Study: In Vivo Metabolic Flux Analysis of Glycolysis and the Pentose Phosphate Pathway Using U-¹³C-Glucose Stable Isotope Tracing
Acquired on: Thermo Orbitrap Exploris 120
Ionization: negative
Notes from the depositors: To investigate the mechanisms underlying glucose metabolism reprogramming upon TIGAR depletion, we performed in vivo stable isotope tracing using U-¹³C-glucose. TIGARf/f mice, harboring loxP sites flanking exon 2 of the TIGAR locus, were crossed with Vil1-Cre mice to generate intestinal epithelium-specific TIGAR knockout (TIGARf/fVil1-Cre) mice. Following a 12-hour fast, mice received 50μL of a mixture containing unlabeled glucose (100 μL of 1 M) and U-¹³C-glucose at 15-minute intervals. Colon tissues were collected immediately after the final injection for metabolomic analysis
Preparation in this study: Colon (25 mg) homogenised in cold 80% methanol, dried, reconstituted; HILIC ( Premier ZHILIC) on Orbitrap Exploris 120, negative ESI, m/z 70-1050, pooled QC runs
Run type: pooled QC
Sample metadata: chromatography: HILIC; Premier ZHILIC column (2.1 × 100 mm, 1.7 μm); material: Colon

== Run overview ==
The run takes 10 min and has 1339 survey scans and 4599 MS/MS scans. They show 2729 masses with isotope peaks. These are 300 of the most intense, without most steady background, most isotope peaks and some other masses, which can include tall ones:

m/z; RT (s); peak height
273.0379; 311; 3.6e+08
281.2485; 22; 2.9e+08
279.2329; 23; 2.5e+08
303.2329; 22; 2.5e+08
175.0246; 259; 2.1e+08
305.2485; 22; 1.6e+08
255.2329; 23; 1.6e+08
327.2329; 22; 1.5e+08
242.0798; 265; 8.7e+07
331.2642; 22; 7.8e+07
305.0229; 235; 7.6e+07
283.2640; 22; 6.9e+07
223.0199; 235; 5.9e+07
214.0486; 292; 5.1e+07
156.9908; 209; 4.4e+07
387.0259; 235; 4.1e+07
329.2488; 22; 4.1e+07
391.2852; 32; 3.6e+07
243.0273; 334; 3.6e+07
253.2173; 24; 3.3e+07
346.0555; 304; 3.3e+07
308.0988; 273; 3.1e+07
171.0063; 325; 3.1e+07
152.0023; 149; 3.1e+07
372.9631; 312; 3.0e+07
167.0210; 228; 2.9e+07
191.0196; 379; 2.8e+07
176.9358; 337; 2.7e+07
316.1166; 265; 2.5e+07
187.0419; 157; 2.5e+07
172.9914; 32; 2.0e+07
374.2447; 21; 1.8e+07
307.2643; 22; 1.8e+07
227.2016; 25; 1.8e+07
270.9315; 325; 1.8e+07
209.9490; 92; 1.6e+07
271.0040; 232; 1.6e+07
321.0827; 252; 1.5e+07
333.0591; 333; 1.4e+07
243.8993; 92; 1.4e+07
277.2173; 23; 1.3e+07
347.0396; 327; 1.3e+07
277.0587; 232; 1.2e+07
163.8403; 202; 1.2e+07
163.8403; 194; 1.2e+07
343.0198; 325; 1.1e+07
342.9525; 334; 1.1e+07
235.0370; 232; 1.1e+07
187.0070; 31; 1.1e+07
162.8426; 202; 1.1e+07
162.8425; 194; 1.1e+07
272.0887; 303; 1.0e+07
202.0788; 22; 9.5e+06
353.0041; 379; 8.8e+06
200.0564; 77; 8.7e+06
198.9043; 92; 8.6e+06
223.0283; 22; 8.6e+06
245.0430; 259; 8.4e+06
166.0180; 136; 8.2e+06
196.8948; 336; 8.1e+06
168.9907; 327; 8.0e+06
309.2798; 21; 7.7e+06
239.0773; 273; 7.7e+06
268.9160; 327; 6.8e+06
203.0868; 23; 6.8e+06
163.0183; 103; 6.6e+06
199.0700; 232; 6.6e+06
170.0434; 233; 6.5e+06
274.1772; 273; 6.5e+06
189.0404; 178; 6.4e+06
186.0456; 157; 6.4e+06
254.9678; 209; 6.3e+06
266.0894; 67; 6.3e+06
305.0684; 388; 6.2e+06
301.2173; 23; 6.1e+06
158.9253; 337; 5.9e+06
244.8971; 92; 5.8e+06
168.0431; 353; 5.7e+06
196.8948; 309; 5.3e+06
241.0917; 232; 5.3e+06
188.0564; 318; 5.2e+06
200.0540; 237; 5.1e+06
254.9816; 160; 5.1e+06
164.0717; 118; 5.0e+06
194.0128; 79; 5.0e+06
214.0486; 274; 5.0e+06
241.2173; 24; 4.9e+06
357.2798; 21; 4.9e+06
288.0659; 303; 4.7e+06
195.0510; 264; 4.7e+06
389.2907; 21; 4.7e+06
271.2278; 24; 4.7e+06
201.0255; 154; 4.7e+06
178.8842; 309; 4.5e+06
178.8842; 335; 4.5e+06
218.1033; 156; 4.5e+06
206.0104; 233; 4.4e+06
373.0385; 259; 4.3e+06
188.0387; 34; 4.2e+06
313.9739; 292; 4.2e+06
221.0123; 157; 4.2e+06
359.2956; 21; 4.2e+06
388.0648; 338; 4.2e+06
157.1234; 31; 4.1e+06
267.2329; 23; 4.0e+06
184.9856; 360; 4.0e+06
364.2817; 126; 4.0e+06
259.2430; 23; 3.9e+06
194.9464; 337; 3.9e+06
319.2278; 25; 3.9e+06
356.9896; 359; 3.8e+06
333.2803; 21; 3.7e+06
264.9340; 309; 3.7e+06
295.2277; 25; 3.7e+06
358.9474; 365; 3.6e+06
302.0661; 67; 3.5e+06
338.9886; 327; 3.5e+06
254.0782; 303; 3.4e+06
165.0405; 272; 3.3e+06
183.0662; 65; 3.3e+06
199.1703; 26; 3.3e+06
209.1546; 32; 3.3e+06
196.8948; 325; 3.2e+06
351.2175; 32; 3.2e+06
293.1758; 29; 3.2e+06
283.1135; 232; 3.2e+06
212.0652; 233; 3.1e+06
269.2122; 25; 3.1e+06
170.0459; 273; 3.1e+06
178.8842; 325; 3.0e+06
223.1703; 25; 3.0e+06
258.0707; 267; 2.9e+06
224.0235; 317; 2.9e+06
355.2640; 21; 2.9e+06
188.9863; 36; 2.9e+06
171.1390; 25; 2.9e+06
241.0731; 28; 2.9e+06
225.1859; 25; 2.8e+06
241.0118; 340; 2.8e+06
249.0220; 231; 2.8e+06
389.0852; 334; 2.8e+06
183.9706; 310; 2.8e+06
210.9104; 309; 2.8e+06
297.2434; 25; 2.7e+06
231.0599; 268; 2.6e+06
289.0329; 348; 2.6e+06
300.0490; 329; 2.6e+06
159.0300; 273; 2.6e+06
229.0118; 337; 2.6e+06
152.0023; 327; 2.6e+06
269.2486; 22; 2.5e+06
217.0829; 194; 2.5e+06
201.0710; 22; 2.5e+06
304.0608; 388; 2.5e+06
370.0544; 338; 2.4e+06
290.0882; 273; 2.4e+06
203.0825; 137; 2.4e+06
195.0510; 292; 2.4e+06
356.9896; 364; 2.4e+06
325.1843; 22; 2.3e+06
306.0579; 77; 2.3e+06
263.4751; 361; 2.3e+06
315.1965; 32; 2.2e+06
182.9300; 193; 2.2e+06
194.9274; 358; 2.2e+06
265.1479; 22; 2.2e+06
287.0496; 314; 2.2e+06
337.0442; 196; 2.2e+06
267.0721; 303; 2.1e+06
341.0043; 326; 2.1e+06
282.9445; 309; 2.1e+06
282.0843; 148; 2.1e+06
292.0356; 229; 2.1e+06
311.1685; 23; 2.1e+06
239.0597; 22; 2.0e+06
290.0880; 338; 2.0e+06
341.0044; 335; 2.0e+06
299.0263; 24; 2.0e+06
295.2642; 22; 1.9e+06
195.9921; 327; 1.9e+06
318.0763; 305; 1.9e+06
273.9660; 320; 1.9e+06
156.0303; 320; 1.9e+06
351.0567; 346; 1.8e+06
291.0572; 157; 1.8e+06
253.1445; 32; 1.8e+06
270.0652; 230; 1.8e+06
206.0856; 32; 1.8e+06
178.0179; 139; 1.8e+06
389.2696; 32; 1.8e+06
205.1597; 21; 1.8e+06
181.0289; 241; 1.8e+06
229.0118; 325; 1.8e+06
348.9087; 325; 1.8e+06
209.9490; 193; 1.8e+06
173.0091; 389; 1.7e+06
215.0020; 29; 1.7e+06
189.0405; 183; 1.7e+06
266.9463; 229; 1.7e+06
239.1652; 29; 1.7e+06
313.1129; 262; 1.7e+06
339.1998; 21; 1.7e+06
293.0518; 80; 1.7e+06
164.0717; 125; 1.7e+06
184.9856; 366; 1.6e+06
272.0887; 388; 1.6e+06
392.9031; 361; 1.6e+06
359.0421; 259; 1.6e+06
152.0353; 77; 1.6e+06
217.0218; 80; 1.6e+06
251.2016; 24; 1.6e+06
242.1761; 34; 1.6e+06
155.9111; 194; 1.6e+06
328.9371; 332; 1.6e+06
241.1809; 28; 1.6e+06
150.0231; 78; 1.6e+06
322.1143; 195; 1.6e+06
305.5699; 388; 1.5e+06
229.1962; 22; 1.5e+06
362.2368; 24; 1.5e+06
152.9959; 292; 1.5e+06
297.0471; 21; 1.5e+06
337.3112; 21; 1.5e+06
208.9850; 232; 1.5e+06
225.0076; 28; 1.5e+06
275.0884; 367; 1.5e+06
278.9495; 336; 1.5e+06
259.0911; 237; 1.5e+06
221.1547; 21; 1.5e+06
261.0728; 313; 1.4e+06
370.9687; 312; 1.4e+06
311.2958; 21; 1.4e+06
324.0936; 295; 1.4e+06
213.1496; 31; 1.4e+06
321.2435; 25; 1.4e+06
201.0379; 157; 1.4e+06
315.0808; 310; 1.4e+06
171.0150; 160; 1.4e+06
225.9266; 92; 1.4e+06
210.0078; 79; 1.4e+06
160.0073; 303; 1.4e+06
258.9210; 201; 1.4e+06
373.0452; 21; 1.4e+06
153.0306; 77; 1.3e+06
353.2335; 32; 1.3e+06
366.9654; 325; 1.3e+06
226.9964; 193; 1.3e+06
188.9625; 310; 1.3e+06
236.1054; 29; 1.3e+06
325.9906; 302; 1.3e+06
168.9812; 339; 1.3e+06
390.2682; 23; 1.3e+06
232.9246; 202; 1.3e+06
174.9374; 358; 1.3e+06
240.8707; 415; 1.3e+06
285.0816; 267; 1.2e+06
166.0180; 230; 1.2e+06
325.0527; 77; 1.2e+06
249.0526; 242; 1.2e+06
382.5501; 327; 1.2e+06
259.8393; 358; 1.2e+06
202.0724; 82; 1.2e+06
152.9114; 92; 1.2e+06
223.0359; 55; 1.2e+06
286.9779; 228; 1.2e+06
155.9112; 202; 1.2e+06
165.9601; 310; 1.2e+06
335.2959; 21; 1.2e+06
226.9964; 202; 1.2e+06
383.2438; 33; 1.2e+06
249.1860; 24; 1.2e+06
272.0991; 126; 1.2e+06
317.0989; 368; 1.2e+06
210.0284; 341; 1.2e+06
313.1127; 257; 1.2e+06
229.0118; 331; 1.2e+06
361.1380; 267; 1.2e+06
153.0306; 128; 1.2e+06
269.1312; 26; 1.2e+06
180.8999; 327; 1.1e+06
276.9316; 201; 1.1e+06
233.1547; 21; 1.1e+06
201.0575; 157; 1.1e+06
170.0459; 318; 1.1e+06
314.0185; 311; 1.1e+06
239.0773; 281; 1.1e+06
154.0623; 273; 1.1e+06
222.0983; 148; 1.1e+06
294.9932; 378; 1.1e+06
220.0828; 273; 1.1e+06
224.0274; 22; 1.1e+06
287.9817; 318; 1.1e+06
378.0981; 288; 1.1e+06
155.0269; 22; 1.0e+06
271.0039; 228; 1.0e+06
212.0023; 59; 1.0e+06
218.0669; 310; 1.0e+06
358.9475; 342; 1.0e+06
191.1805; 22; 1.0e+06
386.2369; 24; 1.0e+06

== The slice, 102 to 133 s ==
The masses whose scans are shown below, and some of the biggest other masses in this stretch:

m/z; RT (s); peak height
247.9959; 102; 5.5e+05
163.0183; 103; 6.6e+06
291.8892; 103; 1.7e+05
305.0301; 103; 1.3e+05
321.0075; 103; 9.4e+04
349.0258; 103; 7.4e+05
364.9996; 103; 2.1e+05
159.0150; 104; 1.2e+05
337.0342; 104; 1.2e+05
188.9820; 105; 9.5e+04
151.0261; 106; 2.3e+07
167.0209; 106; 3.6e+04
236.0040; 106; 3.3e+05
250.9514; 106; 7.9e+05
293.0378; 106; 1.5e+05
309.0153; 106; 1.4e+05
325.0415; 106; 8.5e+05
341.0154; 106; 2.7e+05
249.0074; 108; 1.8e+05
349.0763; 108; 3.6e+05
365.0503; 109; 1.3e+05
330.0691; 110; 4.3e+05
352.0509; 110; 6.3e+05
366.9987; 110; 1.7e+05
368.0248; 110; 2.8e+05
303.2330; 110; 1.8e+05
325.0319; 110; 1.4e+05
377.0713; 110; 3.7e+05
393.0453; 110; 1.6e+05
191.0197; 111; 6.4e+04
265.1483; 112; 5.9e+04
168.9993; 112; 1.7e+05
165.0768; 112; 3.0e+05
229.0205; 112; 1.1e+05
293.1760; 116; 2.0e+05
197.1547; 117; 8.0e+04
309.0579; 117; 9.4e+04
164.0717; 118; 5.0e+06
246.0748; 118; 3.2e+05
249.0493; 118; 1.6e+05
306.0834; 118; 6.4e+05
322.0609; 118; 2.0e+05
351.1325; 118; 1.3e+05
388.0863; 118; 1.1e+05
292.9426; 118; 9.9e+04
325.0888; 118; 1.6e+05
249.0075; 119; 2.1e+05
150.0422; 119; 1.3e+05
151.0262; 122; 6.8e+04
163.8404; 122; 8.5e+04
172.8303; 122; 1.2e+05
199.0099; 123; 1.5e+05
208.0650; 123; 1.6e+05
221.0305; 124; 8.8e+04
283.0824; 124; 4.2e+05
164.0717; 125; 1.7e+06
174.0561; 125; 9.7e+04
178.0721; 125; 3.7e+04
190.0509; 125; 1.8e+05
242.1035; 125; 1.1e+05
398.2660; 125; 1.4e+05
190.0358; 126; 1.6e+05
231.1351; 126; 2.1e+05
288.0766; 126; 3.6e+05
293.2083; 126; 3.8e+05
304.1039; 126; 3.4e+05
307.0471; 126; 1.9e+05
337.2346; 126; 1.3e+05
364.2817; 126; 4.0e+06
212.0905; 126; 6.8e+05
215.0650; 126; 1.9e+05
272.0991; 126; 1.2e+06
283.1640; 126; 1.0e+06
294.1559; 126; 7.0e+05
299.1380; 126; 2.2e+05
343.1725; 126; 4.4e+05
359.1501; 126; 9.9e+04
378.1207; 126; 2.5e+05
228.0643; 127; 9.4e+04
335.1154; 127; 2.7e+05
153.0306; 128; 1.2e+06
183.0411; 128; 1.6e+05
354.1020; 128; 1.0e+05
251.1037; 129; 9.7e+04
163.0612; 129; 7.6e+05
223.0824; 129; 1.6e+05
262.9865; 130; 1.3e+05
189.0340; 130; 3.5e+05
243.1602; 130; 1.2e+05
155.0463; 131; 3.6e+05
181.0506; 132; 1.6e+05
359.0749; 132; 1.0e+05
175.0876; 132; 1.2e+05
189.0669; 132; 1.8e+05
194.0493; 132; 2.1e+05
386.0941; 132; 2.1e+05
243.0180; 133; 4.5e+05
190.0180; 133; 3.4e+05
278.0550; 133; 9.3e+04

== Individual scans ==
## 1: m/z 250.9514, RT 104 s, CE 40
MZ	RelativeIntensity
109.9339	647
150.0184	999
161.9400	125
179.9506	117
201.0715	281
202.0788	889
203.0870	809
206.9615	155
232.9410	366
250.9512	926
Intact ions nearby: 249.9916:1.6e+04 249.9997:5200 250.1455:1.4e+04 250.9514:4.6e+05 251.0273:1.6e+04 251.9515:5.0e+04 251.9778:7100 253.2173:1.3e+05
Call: Reads as inorganic or metal-containing ion.

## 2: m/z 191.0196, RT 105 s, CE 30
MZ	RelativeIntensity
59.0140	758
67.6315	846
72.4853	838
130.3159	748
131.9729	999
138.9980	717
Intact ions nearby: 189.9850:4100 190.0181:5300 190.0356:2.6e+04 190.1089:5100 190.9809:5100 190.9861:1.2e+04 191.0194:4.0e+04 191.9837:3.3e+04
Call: Likely formula C6H8O7 ([M-H]-, ion C6H7O7-). Some main peaks are unassigned, so the spectrum may be mixed.

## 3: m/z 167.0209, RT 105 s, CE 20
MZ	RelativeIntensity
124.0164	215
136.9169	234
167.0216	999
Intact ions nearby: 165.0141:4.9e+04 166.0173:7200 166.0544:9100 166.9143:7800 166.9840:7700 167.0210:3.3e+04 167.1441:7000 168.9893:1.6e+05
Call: Best ion formula, uncertain: C5H3N4O3-. Another ion of the same compound would help confirm this.

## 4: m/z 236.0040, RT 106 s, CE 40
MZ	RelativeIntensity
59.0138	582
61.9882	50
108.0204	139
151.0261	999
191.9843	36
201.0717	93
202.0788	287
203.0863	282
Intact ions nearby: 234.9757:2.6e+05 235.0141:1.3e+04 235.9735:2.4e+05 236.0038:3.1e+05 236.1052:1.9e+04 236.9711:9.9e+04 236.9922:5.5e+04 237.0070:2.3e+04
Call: No confident match or formula.

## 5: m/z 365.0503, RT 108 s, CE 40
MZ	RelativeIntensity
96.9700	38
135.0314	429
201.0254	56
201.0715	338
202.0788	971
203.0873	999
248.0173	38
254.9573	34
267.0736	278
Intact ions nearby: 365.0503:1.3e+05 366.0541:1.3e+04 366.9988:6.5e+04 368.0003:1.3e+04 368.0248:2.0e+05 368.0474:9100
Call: Precursor loses H3PO4 to 267.0736. By mass alone: 135.0314 C5H3N4O-.

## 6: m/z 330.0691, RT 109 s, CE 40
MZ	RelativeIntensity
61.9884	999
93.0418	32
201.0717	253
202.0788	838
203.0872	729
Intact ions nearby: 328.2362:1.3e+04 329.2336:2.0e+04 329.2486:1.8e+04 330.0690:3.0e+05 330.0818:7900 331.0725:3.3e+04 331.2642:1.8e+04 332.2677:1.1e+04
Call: Tentative formulas, best first: C17H14FNO3P-, score 0.13.

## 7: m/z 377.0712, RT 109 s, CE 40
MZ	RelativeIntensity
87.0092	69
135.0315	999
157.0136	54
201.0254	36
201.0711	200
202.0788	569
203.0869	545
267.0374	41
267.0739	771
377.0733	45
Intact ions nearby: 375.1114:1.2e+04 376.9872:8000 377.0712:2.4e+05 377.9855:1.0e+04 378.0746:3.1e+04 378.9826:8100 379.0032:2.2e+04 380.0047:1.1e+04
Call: By mass alone: 135.0315 C5H3N4O-, 87.0092 C3H3O3-.

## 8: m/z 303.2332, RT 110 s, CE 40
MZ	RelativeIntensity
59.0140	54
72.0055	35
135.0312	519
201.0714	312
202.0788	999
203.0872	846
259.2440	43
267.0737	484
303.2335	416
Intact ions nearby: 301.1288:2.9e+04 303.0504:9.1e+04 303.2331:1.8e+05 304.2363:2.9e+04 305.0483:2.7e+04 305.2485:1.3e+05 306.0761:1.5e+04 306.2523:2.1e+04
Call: Best ion formula, uncertain: C20H31O2-. Some main peaks are unassigned, so the spectrum may be mixed.

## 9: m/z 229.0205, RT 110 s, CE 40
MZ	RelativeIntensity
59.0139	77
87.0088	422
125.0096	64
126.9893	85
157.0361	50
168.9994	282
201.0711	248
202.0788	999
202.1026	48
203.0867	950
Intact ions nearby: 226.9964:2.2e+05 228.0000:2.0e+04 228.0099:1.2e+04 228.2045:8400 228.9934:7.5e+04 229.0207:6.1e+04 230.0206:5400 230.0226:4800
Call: Not annotated. The spectrum may be mixed.

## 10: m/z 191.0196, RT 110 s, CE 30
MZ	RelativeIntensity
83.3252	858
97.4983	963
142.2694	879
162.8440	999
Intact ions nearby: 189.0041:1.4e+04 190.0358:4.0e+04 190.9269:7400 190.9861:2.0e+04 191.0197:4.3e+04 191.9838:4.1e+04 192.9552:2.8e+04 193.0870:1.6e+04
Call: The ion is C6H7O7-. This scan alone may not settle the call. Some main peaks are unassigned, so the spectrum may be mixed.

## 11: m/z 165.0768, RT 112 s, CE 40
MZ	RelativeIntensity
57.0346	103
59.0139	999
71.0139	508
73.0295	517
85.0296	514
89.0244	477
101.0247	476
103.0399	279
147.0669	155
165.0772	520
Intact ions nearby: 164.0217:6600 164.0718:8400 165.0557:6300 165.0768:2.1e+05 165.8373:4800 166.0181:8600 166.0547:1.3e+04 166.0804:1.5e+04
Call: Likely formula C6H14O5 ([M-H]-, ion C6H13O5-). Class: Organooxygen compounds.
Structure candidates for C6H14O5 [M-H]-, most likely first:
Fucitol, CC(O)C(O)C(O)C(O)CO, p=0.47
hexane-1,2,3,4,6-pentol, OCCC(O)C(O)C(O)CO, p=0.12
hexane-1,1,4,5,6-pentol, OCC(O)C(O)CCC(O)O, p=0.05
hexane-2,3,3,4,5-pentol, CC(O)C(O)C(O)(O)C(C)O, p=0.03
not listed, p=0.33
Assigned peaks:
57.0346: C3H5O-
59.0139: C2H3O2-
71.0139: C3H3O2-
73.0295: C3H5O2- loss of C3H8O3
85.0296: C4H5O2-
89.0244: C3H5O3- loss of C3H8O2
101.0247: C4H5O3-
103.0399: C4H7O3- loss of C2H6O2
147.0669: C6H11O4- loss of H2O
165.0772: C6H13O5- (precursor)

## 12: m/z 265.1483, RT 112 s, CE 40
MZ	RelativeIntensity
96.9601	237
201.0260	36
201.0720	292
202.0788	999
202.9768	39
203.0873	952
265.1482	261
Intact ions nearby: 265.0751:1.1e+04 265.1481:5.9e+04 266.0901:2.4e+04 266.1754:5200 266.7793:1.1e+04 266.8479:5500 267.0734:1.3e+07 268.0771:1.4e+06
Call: The ion is C12H25O4S-. Some main peaks are unassigned, so the spectrum may be mixed.

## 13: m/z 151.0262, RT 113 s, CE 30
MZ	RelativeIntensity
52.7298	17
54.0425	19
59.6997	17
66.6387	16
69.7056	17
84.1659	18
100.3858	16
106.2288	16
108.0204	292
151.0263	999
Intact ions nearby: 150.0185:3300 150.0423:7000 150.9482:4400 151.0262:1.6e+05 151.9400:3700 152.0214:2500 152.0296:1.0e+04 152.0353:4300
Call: Likely formula C5H4N4O2 ([M-H]-, ion C5H3N4O2-). This scan alone may not settle the call.
Structure candidates for C5H4N4O2 [M-H]-, most likely first:
Oxypurinol, O=c1nc2[nH][nH]cc-2c(=O)[nH]1, p=0.39
not listed, p=0.61
Assigned peaks:
108.0204: C4H2N3O- loss of HNCO
151.0263: C5H3N4O2- (precursor)

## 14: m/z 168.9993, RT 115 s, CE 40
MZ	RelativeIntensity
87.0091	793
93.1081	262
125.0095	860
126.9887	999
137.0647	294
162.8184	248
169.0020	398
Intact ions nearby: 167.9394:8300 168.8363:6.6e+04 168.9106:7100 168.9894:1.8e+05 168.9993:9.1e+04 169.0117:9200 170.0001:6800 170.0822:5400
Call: Precursor loses C2H2O to 126.9887, CO2 to 125.0095. The spectrum may be mixed.

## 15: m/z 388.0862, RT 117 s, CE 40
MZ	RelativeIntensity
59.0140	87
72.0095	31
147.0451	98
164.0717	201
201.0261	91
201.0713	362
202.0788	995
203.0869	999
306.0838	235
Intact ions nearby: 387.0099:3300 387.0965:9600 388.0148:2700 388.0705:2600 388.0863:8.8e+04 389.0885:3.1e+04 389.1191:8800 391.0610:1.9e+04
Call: Tentative formulas, best first: C19H18NO6S-, score 0.76. If right, neutral C19H19NO6S, [M-H]-. Assuming C19H18NO6S-: assigned product ions: 164.0717 C9H10NO2-, 147.0451 C9H7O2-, 59.0140 C2H3O2-.

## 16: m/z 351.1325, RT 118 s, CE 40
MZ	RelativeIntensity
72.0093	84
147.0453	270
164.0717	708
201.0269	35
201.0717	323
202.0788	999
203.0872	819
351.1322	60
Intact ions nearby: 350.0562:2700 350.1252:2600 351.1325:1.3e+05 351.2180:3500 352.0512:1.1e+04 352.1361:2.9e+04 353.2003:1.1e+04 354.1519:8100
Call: Tentative formulas, best first: C18H18F3N2O2-, score 0.88. If right, neutral C18H19F3N2O2, [M-H]-. Assuming C18H18F3N2O2-: assigned ions: 164.0717 C9H10NO2-, 147.0453 C9H7O2-, 72.0093 C2H2NO2-.

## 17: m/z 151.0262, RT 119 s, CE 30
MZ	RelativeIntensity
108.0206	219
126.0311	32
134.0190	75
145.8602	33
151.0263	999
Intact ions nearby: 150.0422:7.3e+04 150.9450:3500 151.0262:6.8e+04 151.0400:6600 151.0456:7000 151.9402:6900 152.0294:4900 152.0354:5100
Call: Likely formula C5H4N4O2 ([M-H]-, ion C5H3N4O2-).
Structure candidates for C5H4N4O2 [M-H]-, most likely first:
Oxypurinol, O=c1nc2[nH][nH]cc-2c(=O)[nH]1, p=0.41
not listed, p=0.59
Assigned peaks:
108.0206: C4H2N3O- loss of HNCO
151.0263: C5H3N4O2- (precursor)

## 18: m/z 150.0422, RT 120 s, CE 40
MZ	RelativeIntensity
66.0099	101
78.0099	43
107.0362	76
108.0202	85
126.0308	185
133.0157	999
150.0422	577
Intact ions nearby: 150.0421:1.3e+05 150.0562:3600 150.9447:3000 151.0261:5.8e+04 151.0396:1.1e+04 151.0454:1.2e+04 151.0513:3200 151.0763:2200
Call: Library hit: guanine; C5H5N5O; [M-H]-; Nc1nc(=O)c2[nH]cnc2[nH]1. (Imidazopyrimidines).
Assigned peaks:
107.0362: C4H3N4- loss of HNCO
108.0202: C4H2N3O- loss of CH2N2
150.0422: C5H4N5O- (precursor)

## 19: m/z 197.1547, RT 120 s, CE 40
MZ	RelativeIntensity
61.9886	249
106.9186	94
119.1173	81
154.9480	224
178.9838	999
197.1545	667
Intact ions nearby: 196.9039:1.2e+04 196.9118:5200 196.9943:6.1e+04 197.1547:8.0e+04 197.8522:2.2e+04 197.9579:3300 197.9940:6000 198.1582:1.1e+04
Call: Best ion formula, uncertain: C12H21O2-. Some main peaks are unassigned, so the spectrum may be mixed. The spectrum may be mixed.

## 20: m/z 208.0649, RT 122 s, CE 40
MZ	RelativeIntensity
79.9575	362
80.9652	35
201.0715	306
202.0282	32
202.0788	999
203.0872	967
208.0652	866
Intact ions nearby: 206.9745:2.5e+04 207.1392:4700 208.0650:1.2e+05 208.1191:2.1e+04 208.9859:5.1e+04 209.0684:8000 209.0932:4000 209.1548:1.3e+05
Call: The ion is C7H14NO4S-. Some main peaks are unassigned, so the spectrum may be mixed.

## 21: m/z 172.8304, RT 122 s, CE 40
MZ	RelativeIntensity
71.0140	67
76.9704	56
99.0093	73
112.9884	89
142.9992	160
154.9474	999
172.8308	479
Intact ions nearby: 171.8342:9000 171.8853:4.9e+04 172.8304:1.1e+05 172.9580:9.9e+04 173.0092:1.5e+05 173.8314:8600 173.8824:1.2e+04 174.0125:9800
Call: No confident match or formula. The spectrum may be mixed.

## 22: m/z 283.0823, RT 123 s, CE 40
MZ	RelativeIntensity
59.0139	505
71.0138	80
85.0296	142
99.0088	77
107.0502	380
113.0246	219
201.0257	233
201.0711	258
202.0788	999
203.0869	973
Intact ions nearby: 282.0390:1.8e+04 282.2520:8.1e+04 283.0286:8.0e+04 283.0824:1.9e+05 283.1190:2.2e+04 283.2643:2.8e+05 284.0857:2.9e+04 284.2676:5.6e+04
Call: Likely formula C13H16O7 ([M-H]-, ion C13H15O7-). The spectrum may be mixed.

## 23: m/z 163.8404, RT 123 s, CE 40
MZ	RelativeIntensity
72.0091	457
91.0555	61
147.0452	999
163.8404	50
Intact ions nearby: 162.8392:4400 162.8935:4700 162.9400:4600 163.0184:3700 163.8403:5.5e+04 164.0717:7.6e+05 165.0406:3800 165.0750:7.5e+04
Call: Unassigned. The spectrum may be mixed.

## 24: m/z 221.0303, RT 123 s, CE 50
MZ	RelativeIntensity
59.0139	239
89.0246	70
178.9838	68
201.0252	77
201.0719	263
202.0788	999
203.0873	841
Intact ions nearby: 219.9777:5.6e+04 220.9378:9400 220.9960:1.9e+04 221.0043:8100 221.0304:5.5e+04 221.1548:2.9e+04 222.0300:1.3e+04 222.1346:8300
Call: Best ion formula, uncertain: C7H9O8-. Another ion of the same compound would help confirm this. Some main peaks are unassigned, so the spectrum may be mixed. The spectrum may be mixed.

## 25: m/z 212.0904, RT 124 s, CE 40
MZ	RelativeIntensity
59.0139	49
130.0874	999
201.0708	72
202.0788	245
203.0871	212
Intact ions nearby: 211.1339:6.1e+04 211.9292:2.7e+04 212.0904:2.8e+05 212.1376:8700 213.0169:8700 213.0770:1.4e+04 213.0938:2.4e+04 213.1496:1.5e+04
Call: Best ion formula, uncertain: C10H14NO4-.
Assigned peaks:
59.0139: C2H3O2-
130.0874: C6H12NO2- loss of C4H2O2

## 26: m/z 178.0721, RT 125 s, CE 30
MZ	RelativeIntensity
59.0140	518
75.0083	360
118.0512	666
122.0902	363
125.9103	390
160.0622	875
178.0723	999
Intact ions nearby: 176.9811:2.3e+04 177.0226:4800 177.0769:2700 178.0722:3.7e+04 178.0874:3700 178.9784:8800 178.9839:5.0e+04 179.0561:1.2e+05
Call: The ion is C6H12NO5-.
Assigned peaks:
59.0140: C2H3O2-
75.0083: C2H3O3-
118.0512: C4H8NO3- loss of C2H4O2
160.0622: C6H10NO4- loss of H2O
178.0723: C6H12NO5- (precursor)

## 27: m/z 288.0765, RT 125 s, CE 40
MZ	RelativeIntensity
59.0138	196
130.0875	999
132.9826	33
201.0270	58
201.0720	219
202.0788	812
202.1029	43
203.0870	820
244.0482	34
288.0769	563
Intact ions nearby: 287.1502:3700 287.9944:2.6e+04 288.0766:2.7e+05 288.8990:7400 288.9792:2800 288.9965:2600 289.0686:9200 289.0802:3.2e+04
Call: By mass alone: 130.0875 C6H12NO2-, 59.0138 C2H3O2-.

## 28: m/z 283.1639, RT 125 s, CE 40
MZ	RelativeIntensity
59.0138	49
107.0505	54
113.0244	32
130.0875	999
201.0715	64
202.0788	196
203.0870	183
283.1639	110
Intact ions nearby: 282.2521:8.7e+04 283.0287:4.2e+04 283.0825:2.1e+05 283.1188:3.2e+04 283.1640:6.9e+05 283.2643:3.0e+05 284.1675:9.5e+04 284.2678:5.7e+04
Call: By mass alone: 130.0875 C6H12NO2-.

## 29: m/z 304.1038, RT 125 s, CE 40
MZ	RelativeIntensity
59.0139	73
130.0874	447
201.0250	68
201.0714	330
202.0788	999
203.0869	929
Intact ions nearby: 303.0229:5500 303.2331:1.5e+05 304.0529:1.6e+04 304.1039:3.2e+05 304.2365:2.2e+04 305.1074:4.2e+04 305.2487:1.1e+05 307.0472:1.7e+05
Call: By mass alone: 130.0874 C6H12NO2-, 59.0139 C2H3O2-.

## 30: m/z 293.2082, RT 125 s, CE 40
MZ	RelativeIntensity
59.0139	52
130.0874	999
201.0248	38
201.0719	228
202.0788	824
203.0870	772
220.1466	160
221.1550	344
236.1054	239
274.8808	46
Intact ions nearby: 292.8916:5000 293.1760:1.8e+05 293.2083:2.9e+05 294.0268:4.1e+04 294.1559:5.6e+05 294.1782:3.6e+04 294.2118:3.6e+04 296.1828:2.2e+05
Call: By mass alone: 130.0874 C6H12NO2-, 59.0139 C2H3O2-.

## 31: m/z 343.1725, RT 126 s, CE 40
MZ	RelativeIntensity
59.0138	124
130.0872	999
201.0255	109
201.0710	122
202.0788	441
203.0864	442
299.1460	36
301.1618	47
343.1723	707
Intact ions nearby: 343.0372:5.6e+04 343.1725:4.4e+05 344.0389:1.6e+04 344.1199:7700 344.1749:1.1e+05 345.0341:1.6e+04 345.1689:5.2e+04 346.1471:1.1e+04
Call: By mass alone: 130.0872 C6H12NO2-, 59.0138 C2H3O2-.

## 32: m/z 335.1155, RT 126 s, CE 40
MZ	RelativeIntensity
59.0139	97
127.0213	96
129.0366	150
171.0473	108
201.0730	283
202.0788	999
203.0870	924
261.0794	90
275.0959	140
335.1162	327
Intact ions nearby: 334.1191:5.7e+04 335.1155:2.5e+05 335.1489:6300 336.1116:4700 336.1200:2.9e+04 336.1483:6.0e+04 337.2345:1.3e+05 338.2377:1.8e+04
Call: By mass alone: 59.0139 C2H3O2-.

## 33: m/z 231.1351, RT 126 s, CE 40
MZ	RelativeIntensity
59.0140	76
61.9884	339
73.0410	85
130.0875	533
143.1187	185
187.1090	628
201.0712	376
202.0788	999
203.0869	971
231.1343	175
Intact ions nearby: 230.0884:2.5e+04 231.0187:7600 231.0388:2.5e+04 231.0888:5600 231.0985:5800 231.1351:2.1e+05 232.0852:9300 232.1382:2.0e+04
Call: Best ion formula, uncertain: C10H19N2O4-. Some main peaks are unassigned, so the spectrum may be mixed.

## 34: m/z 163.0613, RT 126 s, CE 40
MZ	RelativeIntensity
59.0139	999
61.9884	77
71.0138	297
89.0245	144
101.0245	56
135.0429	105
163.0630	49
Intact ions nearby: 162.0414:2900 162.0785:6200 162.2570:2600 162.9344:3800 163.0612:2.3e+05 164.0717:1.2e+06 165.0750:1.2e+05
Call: The ion is C6H11O5-.
Assigned peaks:
59.0139: C2H3O2-
71.0138: C3H3O2- loss of C3H8O3
89.0245: C3H5O3- loss of C3H6O2
101.0245: C4H5O3- loss of C2H6O2
163.0630: C6H11O5- (precursor)

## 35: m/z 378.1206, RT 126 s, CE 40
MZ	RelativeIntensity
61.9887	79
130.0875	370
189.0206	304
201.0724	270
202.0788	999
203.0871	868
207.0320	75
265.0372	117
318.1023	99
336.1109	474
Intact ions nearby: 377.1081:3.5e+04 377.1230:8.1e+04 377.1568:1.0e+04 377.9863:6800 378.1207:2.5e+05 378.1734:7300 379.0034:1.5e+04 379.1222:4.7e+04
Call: Precursor loses C2H2O to 336.1109. By mass alone: 130.0875 C6H12NO2-.

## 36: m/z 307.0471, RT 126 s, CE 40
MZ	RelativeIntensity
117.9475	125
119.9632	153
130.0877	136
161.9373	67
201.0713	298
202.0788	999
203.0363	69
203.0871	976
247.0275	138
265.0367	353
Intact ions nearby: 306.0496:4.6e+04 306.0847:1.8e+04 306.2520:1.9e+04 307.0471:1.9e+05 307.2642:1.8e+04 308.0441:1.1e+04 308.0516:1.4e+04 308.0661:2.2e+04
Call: Precursor loses C2H2O to 265.0367. By mass alone: 130.0877 C6H12NO2-.

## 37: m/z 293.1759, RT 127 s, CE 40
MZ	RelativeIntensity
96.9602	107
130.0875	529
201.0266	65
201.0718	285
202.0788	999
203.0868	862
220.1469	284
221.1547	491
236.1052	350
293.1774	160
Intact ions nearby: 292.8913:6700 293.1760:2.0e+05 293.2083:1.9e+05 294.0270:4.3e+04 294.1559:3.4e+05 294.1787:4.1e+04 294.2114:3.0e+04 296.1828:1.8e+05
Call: Best ion formula, uncertain: C17H25O4-. Some main peaks are unassigned, so the spectrum may be mixed. The spectrum may be mixed.

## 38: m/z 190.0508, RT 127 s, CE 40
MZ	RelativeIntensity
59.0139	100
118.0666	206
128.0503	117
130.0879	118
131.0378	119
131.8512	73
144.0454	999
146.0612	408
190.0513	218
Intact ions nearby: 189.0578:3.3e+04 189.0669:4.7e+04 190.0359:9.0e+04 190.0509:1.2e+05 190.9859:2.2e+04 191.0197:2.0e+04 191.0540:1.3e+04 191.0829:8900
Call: The ion is C10H8NO3-.
Assigned peaks:
59.0139: C2H3O2-
118.0666: C8H8N- loss of C2O3
128.0503: C9H6N- loss of CH2O3
131.0378: C8H5NO-•
144.0454: C9H6NO- loss of CH2O2
146.0612: C9H8NO- loss of CO2
190.0513: C10H8NO3- (precursor)

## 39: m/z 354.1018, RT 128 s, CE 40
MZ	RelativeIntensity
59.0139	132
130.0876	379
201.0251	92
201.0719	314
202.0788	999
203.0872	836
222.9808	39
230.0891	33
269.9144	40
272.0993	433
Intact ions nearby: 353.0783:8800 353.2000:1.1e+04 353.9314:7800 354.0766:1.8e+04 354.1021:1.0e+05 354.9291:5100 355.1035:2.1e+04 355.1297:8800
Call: By mass alone: 130.0876 C6H12NO2-, 59.0139 C2H3O2-.

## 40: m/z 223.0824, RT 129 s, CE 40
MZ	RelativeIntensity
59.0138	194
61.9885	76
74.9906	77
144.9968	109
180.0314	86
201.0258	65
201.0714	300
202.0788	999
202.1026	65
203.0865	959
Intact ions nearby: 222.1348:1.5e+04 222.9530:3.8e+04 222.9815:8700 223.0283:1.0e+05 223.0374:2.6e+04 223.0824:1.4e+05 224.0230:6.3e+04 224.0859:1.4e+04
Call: Best ion formula, uncertain: C8H15O7-. Another ion of the same compound would help confirm this. Some main peaks are unassigned, so the spectrum may be mixed. The spectrum may be mixed.

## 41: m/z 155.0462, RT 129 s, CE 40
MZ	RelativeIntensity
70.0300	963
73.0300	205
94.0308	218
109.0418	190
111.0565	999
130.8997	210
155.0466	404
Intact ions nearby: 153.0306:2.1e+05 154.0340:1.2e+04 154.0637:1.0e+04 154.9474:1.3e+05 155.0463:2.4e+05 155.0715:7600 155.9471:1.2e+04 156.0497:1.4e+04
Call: The ion is C6H7N2O3-.
Assigned peaks:
70.0300: C3H4NO- loss of C3H3NO2
73.0300: C3H5O2- loss of C3H2N2O
94.0308: C5H4NO- loss of CH3NO2
109.0418: C5H5N2O- loss of CH2O2
111.0565: C5H7N2O- loss of CO2
155.0466: C6H7N2O3- (precursor)

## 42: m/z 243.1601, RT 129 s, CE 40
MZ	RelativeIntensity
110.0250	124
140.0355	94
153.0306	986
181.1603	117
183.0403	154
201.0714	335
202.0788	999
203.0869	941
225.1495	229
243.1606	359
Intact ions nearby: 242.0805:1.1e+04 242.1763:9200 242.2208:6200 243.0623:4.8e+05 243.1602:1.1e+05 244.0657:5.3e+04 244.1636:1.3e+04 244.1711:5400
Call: Best ion formula, uncertain: C13H23O4-. Some main peaks are unassigned, so the spectrum may be mixed. The spectrum may be mixed.

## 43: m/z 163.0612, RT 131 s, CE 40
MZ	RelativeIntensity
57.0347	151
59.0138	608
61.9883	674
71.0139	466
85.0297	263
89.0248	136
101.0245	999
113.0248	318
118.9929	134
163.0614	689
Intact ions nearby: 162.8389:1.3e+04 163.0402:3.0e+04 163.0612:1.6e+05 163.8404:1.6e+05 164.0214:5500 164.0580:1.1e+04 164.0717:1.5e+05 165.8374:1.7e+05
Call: The ion is C6H11O5-. Class: Organooxygen compounds.
Assigned peaks:
57.0347: C3H5O-
59.0138: C2H3O2-
71.0139: C3H3O2- loss of C3H8O3
85.0297: C4H5O2- loss of C2H6O3
89.0248: C3H5O3- loss of C3H6O2
101.0245: C4H5O3- loss of C2H6O2
113.0248: C5H5O3-
163.0614: C6H11O5- (precursor)

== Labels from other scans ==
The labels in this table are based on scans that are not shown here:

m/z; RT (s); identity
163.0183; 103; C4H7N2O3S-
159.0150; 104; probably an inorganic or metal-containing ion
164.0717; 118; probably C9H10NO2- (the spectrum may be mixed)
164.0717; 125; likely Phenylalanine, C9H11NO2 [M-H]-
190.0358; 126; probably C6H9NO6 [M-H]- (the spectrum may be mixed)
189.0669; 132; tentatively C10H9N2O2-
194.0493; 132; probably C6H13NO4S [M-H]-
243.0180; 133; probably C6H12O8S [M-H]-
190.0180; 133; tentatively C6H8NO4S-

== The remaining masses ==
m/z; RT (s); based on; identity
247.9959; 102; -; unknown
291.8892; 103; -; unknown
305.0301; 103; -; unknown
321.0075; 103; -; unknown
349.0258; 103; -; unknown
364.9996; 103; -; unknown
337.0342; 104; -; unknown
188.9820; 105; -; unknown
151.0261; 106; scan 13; probably C5H4N4O2 [M-H]-
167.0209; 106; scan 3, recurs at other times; tentatively C5H3N4O3- (perhaps background, or a peak's tail)
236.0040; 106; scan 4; unknown
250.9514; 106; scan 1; probably an inorganic or metal-containing ion
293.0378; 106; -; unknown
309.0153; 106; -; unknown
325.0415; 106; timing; probably [2M+Na-2H]- of the molecule that gives 151.0261 (C5H4N4O2)
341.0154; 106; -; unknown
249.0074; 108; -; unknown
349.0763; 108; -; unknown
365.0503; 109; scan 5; unknown
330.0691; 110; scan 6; unknown
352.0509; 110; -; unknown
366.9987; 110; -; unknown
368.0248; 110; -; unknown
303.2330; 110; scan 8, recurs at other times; tentatively C20H31O2- (the spectrum may be mixed) (perhaps background, or a peak's tail)
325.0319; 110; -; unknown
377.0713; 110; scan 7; unknown
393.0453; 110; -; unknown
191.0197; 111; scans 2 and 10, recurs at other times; probably C6H8O7 [M-H]- (the spectrum may be mixed) (perhaps background, or a peak's tail)
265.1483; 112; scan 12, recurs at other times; probably C12H25O4S- (the spectrum may be mixed) (perhaps background, or a peak's tail)
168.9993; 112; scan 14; unknown
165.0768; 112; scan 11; probably C6H14O5 [M-H]-
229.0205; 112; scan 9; unknown
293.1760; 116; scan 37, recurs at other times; tentatively C17H25O4- (the spectrum may be mixed) (perhaps background, or a peak's tail)
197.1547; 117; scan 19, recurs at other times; tentatively C12H21O2- (the spectrum may be mixed) (perhaps background, or a peak's tail)
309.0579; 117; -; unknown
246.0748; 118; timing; probably [M-H+CH3COONa]- of the molecule that gives 164.0717 (C9H11NO2)
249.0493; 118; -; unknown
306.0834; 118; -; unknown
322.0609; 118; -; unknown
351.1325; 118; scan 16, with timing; probably [2M+Na-2H]- of the molecule that gives 164.0717 (C9H11NO2)
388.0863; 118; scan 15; unknown
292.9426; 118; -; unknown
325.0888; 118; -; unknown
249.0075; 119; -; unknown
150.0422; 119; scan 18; putatively guanine, C5H5N5O [M-H]-
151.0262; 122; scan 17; probably C5H4N4O2 [M-H]-
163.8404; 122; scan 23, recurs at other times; unknown (perhaps background, or a peak's tail)
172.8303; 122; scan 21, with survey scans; probably an isotope peak of 170.8333
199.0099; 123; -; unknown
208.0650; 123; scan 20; probably C7H14NO4S- (the spectrum may be mixed)
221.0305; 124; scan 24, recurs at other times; tentatively C7H9O8- (the spectrum may be mixed) (perhaps background, or a peak's tail)
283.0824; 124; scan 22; probably C13H16O7 [M-H]- (the spectrum may be mixed)
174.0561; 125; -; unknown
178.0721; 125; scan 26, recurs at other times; C6H12NO5- (perhaps background, or a peak's tail)
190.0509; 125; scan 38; C10H8NO3-
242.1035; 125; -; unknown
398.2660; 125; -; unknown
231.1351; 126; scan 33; tentatively C10H19N2O4- (the spectrum may be mixed)
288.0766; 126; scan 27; unknown
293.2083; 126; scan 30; unknown
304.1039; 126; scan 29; unknown
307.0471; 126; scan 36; unknown
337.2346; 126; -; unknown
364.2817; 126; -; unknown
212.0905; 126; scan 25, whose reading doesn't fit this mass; unknown
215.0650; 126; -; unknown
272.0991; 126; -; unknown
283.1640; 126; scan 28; unknown
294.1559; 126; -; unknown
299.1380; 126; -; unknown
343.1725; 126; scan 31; unknown
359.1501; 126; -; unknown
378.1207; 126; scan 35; unknown
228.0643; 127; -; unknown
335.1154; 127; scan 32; unknown
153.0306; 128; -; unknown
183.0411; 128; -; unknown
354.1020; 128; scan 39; unknown
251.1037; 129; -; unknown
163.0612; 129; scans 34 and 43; C6H11O5-
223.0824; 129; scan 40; tentatively C8H15O7- (the spectrum may be mixed)
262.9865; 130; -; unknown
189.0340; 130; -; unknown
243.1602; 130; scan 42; tentatively C13H23O4- (the spectrum may be mixed)
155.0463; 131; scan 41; C6H7N2O3-
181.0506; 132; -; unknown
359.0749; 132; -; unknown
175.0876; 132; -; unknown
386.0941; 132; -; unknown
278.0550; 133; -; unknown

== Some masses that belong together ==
- At 106 s, 2 masses probably come from one molecule, C5H4N4O2: 151.0261 [M-H]- and 325.0415 [2M+Na-2H]-.
- At 118 s, 3 masses probably come from one molecule, C9H11NO2: 164.0717 [M-H]-, 246.0748 [M-H+CH3COONa]- and 351.1325 [2M+Na-2H]-.